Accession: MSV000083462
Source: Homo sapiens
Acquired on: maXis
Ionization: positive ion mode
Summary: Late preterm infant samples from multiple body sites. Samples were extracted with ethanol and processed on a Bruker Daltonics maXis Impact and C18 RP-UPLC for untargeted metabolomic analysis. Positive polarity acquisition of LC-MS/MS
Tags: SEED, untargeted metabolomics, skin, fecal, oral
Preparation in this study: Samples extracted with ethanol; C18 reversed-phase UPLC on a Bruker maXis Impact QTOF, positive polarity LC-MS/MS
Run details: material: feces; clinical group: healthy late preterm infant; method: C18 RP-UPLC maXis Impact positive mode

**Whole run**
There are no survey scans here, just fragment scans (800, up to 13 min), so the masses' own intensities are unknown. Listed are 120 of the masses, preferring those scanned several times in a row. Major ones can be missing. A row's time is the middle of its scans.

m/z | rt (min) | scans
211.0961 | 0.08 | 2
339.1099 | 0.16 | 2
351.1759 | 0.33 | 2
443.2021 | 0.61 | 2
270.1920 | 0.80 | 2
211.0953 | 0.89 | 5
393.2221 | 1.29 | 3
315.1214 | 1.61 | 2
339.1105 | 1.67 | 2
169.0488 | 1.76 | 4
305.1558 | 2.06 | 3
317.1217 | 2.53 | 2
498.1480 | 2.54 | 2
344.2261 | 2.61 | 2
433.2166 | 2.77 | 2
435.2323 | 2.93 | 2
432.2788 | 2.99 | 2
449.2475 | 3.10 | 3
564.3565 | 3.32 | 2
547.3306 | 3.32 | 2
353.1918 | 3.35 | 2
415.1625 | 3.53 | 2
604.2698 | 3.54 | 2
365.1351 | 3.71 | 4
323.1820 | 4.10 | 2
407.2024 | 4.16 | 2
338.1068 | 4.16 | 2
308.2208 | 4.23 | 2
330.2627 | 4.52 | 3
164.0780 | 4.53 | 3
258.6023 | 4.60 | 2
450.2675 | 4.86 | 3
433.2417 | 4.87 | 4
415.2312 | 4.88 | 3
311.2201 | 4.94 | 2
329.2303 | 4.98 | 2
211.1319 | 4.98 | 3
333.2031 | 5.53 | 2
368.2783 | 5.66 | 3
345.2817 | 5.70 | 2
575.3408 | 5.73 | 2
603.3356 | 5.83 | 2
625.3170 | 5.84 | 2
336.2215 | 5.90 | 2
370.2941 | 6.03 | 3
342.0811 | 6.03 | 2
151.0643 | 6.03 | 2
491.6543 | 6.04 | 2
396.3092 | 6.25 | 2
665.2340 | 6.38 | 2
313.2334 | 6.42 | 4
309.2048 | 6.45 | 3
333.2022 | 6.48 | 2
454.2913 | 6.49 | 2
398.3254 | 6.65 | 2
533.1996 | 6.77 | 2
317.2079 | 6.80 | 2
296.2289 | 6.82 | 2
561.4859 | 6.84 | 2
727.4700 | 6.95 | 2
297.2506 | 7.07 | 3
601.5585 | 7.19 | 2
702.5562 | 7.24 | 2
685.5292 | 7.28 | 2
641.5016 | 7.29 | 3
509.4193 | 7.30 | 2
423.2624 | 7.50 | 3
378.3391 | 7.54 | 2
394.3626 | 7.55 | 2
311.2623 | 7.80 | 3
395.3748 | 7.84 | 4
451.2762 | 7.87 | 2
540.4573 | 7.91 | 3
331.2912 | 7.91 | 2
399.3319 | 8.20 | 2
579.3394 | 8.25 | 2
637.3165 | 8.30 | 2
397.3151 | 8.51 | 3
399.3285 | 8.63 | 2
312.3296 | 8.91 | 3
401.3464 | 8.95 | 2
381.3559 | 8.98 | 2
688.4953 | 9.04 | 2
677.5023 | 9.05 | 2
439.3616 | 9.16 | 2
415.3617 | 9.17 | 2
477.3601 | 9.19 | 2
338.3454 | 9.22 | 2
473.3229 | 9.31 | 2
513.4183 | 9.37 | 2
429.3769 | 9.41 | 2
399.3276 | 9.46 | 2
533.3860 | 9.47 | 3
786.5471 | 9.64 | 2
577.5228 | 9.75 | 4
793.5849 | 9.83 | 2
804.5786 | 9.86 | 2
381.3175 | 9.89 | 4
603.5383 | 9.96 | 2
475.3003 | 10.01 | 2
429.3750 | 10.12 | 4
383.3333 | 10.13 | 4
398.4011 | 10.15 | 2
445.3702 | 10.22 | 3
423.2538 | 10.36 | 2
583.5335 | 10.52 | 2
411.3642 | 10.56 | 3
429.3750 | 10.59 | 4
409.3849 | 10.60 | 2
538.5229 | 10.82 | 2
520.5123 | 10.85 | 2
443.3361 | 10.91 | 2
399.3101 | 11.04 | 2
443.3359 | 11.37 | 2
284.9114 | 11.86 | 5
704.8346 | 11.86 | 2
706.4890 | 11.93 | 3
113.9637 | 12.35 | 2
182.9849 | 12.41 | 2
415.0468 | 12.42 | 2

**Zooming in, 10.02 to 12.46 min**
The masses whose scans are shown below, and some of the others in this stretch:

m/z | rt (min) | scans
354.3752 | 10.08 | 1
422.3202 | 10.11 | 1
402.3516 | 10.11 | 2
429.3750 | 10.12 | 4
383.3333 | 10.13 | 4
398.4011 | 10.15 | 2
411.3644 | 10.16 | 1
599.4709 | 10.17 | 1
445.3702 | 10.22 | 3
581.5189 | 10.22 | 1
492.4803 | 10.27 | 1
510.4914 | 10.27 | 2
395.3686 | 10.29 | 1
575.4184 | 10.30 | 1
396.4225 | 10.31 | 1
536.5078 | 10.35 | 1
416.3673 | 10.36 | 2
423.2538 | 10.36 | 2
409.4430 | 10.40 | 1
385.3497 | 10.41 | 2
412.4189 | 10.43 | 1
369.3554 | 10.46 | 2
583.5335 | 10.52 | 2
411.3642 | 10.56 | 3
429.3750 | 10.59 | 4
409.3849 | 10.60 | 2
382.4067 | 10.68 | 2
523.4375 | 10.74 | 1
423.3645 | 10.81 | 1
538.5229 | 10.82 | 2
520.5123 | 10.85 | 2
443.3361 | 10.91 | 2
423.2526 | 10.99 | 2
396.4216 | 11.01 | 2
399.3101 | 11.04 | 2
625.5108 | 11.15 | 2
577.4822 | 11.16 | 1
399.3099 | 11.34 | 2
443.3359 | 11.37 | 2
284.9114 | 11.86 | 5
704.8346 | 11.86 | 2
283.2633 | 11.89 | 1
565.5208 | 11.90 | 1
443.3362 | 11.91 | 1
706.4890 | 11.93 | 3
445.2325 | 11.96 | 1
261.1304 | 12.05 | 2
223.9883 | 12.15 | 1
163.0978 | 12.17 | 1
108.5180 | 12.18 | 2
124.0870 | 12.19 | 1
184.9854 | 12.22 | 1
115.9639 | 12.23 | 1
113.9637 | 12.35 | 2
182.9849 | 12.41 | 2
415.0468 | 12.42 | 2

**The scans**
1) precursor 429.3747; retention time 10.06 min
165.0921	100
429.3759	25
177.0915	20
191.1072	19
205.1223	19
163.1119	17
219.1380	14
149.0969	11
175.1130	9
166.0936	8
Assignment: Fragments: 205.1223 C13H17O2+, 191.1072 C12H15O2+, 177.0915 C11H13O2+, 163.1119 C11H15O+. Ion formula C29H49O2+; adduct and structure open.

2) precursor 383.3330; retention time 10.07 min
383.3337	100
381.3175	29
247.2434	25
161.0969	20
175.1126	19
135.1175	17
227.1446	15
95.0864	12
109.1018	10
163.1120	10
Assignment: Low-mass fragments fit 135.1175 C10H15+, 109.1018 C8H13+, 95.0864 C7H11+. Formula: undetermined. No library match.

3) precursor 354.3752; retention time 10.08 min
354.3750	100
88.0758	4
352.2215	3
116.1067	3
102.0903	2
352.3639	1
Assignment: Ion C23H48NO+, likely [M+H]+ of C23H47NO; structure open. This scan alone may not settle the call.
Candidates for C23H47NO [M+H]+, with the chance of each:
  N-undecyldodecanamide, CCCCCCCCCCCNC(=O)CCCCCCCCCCC, p=0.06
  N-methyldocosanamide, CCCCCCCCCCCCCCCCCCCCCC(=O)NC, p=0.04
  other, p=0.90

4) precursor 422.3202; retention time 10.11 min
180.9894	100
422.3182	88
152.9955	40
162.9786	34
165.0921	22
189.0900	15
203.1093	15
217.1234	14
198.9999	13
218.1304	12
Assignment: Formula: undetermined. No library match.

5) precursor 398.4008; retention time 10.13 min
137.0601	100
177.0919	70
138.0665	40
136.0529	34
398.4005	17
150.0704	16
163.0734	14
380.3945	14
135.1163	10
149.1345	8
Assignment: Ion formula probably C25H52NO2+. This scan alone may not settle the call.

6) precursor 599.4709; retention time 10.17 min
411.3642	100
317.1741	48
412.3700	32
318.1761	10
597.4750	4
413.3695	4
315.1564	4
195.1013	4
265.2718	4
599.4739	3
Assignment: Fragment formulas: 411.3642 C29H47O+, 317.1741 C19H25O4+, 315.1564 C19H23O4+. Ion C38H63O5+, likely [M+H]+ of C38H62O5; structure open.
Candidates for C38H62O5 [M+H]+, with the chance of each:
  CCC(CCC(C)C1CCC2C3C(=O)C=C4CC(OC(=O)CCCCCCCC(=O)O)CCC4(C)C3CCC12C)C(C)C (in silico), p=0.15
  other, p=0.85

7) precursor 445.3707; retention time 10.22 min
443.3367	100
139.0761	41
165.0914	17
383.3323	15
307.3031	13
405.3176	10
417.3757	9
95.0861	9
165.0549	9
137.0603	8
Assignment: Low-mass fragments fit 95.0861 C7H11+. Formula: undetermined. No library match.

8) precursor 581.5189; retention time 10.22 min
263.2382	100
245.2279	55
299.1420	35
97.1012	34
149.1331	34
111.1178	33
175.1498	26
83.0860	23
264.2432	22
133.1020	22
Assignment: Low-mass fragments fit 149.1331 C11H17+, 111.1178 C8H15+, 97.1012 C7H13+, 83.0860 C6H11+. Formula: undetermined. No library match.

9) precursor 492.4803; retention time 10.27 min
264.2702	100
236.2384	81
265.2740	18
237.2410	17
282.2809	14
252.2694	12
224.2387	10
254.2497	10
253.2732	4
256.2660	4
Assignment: Ion formula probably C32H62NO2+. Another ion of the same compound would help confirm this.

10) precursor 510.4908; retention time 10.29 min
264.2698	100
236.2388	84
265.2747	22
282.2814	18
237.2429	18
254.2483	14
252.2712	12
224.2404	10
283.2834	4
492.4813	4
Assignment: Assigned product ions: 264.2698 C18H34N+, 254.2483 C16H32NO+. Tentatively the lipid Cer 32:1;O2 (C32H63NO3, [M+H]+).

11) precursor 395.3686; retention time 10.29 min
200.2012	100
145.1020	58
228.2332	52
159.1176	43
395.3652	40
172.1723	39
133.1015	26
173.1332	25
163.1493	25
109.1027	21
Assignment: Fragments: 159.1176 C12H15+, 145.1020 C11H13+. Ion formula probably C29H47+.

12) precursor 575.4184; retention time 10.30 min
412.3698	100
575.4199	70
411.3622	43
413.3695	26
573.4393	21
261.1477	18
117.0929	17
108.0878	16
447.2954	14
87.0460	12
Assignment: Neutral losses: C6H10O5 to 413.3695. Formula: undetermined. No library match.

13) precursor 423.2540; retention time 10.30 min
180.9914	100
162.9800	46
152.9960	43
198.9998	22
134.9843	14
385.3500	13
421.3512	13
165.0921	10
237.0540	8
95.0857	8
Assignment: Low-mass fragments fit 95.0857 C7H11+. Formula: undetermined. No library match.

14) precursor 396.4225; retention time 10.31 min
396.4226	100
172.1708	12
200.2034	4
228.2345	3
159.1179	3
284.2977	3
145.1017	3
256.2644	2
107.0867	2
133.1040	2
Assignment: Low-mass fragments fit 145.1017 C11H13+. Formula: undetermined. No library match.

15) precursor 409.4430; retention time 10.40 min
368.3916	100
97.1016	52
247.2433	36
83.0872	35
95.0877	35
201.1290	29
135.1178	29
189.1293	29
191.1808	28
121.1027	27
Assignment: Low-mass fragments fit 97.1016 C7H13+. Formula: undetermined. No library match.

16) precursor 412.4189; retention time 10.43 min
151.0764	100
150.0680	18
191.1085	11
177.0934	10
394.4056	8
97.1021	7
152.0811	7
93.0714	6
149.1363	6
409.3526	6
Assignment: Low-mass fragments fit 97.1021 C7H13+. Formula: undetermined. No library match.

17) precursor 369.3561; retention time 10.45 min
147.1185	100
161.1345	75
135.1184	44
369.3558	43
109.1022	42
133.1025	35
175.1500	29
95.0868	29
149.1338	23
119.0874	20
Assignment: Low-mass fragments fit 109.1022 C8H13+. Formula: undetermined. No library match.

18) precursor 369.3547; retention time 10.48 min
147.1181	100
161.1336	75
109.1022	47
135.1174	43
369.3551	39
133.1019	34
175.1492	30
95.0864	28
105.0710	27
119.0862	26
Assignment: Low-mass fragments fit 135.1174 C10H15+, 133.1019 C10H13+, 119.0862 C9H11+, 109.1022 C8H13+, 95.0864 C7H11+. Formula: undetermined. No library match.

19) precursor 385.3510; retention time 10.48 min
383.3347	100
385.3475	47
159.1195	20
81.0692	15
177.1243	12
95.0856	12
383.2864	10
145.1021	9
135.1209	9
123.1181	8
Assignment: Low-mass fragments fit 95.0856 C7H11+. Formula: undetermined. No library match.

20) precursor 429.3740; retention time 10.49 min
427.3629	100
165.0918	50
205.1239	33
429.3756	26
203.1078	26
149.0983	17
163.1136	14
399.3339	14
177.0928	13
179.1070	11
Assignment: Ion formula probably C29H49O2+. This scan alone may not settle the call.

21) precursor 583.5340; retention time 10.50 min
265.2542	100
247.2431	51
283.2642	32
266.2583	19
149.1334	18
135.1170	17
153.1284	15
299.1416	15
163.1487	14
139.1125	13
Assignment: Assigned ions: 283.2642 C18H35O2+, 247.2431 C18H31+. Ion C36H71O5+, likely [M+H]+ of C36H70O5; structure open.

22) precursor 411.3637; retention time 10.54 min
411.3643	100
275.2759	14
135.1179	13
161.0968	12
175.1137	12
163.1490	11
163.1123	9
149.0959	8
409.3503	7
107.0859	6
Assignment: Ion formula C29H47O+; adduct and structure open. This scan alone may not settle the call.

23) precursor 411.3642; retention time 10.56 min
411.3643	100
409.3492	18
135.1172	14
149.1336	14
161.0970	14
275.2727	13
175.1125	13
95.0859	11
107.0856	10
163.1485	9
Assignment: Ion C29H47O+, likely [M+H]+ of C29H46O; structure open. Likely class: Steroids and steroid derivatives. This scan alone may not settle the call.
Candidates for C29H46O [M+H]+, with the chance of each:
  Stigmasta-4,6-dien-3-one, CCC(CCC(C)C1CCC2C3C=CC4=CC(=O)CCC4(C)C3CCC12C)C(C)C, p=0.32
  Stigmasta-3,5-dien-7-one, CCC(CCC(C)C1CCC2C3C(=O)C=C4C=CCCC4(C)C3CCC12C)C(C)C, p=0.06
  other, p=0.62

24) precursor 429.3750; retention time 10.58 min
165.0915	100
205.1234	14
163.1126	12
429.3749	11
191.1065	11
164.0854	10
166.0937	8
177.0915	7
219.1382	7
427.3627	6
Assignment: Ion formula probably C29H49O2+. This scan alone may not settle the call.
Candidates for C29H48O2 [M+H]+, with the chance of each:
  C=C(C)CCCC(C)CCCC(C)CCCC1(C)CCc2c(C)c(O)c(C)c(C)c2O1, p=0.28
  other, p=0.72

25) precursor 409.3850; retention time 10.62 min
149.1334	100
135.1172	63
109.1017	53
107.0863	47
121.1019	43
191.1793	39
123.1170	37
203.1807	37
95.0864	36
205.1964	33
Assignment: Ion formula C30H49+; adduct and structure open. This scan alone may not settle the call.

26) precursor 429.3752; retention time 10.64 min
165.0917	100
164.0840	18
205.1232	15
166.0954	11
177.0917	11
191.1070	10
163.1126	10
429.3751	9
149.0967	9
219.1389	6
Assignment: Fragments: 205.1232 C13H17O2+, 165.0917 C10H13O2+. Ion formula probably C29H49O2+.
Candidates for C29H48O2 [M+H]+, with the chance of each:
  C=C(C)CCCC(C)CCCC(C)CCCC1(C)CCc2c(C)c(O)c(C)c(C)c2O1, p=0.24
  other, p=0.76

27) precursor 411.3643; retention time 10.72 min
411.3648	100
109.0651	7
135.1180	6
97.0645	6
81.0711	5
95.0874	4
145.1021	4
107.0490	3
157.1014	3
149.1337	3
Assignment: Low-mass fragments fit 157.1014 C12H13+. Formula: undetermined. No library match.

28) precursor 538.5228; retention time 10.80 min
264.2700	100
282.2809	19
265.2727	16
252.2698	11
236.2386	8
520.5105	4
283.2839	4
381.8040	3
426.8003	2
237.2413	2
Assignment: Ion formula probably C34H68NO3+. This scan alone may not settle the call.

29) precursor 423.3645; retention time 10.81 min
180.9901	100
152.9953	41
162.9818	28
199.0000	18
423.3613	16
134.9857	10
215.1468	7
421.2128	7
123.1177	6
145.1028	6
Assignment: Low-mass fragments fit 123.1177 C9H15+. Formula: undetermined. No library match.

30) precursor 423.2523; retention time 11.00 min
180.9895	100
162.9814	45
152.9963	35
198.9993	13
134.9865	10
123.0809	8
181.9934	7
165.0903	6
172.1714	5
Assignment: [M+H]+ of C20H39O7P; best candidate, uncertain: dibutyl 2-dibutoxyphosphorylbutanedioate, CCCCOC(=O)CC(C(=O)OCCCC)P(=O)(OCCCC)OCCCC. This scan alone may not settle the call.
Candidates for C20H39O7P [M+H]+, with the chance of each:
  dibutyl 2-dibutoxyphosphorylbutanedioate, CCCCOC(=O)CC(C(=O)OCCCC)P(=O)(OCCCC)OCCCC, p=0.57
  other, p=0.43

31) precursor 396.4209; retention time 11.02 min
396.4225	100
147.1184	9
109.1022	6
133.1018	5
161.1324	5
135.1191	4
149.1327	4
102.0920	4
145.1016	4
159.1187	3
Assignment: Assigned product ions: 149.1327 C11H17+, 109.1022 C8H13+, 102.0920 C5H12NO+. Ion C26H54NO+, likely [M+H]+ of C26H53NO; structure open.

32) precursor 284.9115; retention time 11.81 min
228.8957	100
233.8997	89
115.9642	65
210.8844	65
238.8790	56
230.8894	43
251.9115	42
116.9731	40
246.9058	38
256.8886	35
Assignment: Reads as inorganic or metal-containing ion.

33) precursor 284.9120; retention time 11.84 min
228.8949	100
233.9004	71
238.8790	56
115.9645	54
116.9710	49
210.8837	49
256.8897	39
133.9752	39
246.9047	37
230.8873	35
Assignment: Reads as inorganic or metal-containing ion.

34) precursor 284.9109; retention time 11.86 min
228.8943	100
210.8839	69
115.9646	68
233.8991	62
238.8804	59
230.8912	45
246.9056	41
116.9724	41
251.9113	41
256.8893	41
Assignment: Reads as inorganic or metal-containing ion.

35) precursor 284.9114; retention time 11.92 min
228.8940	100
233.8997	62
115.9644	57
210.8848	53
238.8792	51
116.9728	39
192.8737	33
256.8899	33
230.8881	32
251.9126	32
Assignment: Reads as inorganic or metal-containing ion.

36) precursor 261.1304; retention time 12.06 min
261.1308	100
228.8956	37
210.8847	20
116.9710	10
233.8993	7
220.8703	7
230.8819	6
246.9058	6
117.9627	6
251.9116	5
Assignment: Reads as inorganic or metal-containing ion.

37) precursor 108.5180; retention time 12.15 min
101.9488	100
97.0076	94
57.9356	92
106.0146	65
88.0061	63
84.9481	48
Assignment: Reads as inorganic or metal-containing ion. This scan alone may not settle the call.

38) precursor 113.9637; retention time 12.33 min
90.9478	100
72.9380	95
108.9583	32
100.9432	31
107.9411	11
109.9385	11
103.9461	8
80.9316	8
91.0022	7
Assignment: Reads as inorganic or metal-containing ion.

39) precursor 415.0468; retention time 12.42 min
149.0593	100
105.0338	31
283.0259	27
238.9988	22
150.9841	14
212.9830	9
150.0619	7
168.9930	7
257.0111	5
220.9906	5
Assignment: Tentative formulas, best first: C18H17ClN2NaO4S+, score 0.15. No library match.

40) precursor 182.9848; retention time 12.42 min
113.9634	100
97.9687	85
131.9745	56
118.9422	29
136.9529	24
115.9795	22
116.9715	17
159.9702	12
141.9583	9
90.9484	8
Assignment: Reads as inorganic or metal-containing ion.

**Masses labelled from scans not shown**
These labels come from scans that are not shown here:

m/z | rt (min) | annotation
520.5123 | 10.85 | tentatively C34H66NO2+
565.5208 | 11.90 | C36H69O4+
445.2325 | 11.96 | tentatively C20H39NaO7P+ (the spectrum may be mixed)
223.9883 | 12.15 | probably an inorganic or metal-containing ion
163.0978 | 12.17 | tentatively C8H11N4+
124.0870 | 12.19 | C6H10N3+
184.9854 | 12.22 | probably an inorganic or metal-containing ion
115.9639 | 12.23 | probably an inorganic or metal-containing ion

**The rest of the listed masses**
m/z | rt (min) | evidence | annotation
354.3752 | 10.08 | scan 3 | probably C23H47NO [M+H]+
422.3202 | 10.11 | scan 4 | unknown
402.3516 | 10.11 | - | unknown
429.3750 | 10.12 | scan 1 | probably C29H49O2+
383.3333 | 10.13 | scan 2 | unknown
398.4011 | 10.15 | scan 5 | tentatively C25H52NO2+
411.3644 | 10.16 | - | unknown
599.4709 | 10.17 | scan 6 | probably C38H62O5 [M+H]+
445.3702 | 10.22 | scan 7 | unknown
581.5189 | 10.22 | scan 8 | unknown
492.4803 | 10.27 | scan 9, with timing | probably [M+H-H2O]+ of the molecule that gives 510.4914 (tentatively Cer 32:1;O2)
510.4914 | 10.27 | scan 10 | tentatively Cer 32:1;O2, C32H63NO3 [M+H]+
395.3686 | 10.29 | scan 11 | tentatively C29H47+
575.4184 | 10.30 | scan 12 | unknown
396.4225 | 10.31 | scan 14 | unknown
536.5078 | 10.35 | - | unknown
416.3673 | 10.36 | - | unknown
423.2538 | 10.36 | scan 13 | unknown
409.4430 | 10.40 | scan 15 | unknown
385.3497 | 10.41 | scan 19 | unknown
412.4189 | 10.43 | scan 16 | unknown
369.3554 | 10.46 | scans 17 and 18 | unknown
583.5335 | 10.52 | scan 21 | probably C36H70O5 [M+H]+
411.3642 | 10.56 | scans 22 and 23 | probably C29H46O [M+H]+
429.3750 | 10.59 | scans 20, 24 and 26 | tentatively C29H49O2+
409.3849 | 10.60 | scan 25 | probably C30H49+
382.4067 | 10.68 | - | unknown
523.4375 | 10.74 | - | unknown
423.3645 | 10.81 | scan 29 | unknown
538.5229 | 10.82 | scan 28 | tentatively C34H68NO3+
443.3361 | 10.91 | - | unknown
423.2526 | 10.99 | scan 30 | tentatively dibutyl 2-dibutoxyphosphorylbutanedioate, C20H39O7P [M+H]+, usually a lab contaminant
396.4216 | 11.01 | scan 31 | probably C26H53NO [M+H]+
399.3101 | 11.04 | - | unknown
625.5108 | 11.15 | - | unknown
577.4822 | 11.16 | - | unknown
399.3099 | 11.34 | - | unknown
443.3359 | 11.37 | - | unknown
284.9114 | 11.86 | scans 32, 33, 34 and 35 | probably an inorganic or metal-containing ion
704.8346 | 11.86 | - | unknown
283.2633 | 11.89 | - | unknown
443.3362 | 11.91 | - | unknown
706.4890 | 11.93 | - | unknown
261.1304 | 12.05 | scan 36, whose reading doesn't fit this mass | unknown
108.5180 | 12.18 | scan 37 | probably an inorganic or metal-containing ion
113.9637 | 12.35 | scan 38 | probably an inorganic or metal-containing ion
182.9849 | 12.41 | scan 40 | probably an inorganic or metal-containing ion
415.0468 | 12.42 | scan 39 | unknown

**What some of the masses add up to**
- At 10.27 min, 2 masses probably come from one molecule, tentatively Cer 32:1;O2 (C32H63NO3): 510.4914 [M+H]+ and 492.4803 [M+H-H2O]+.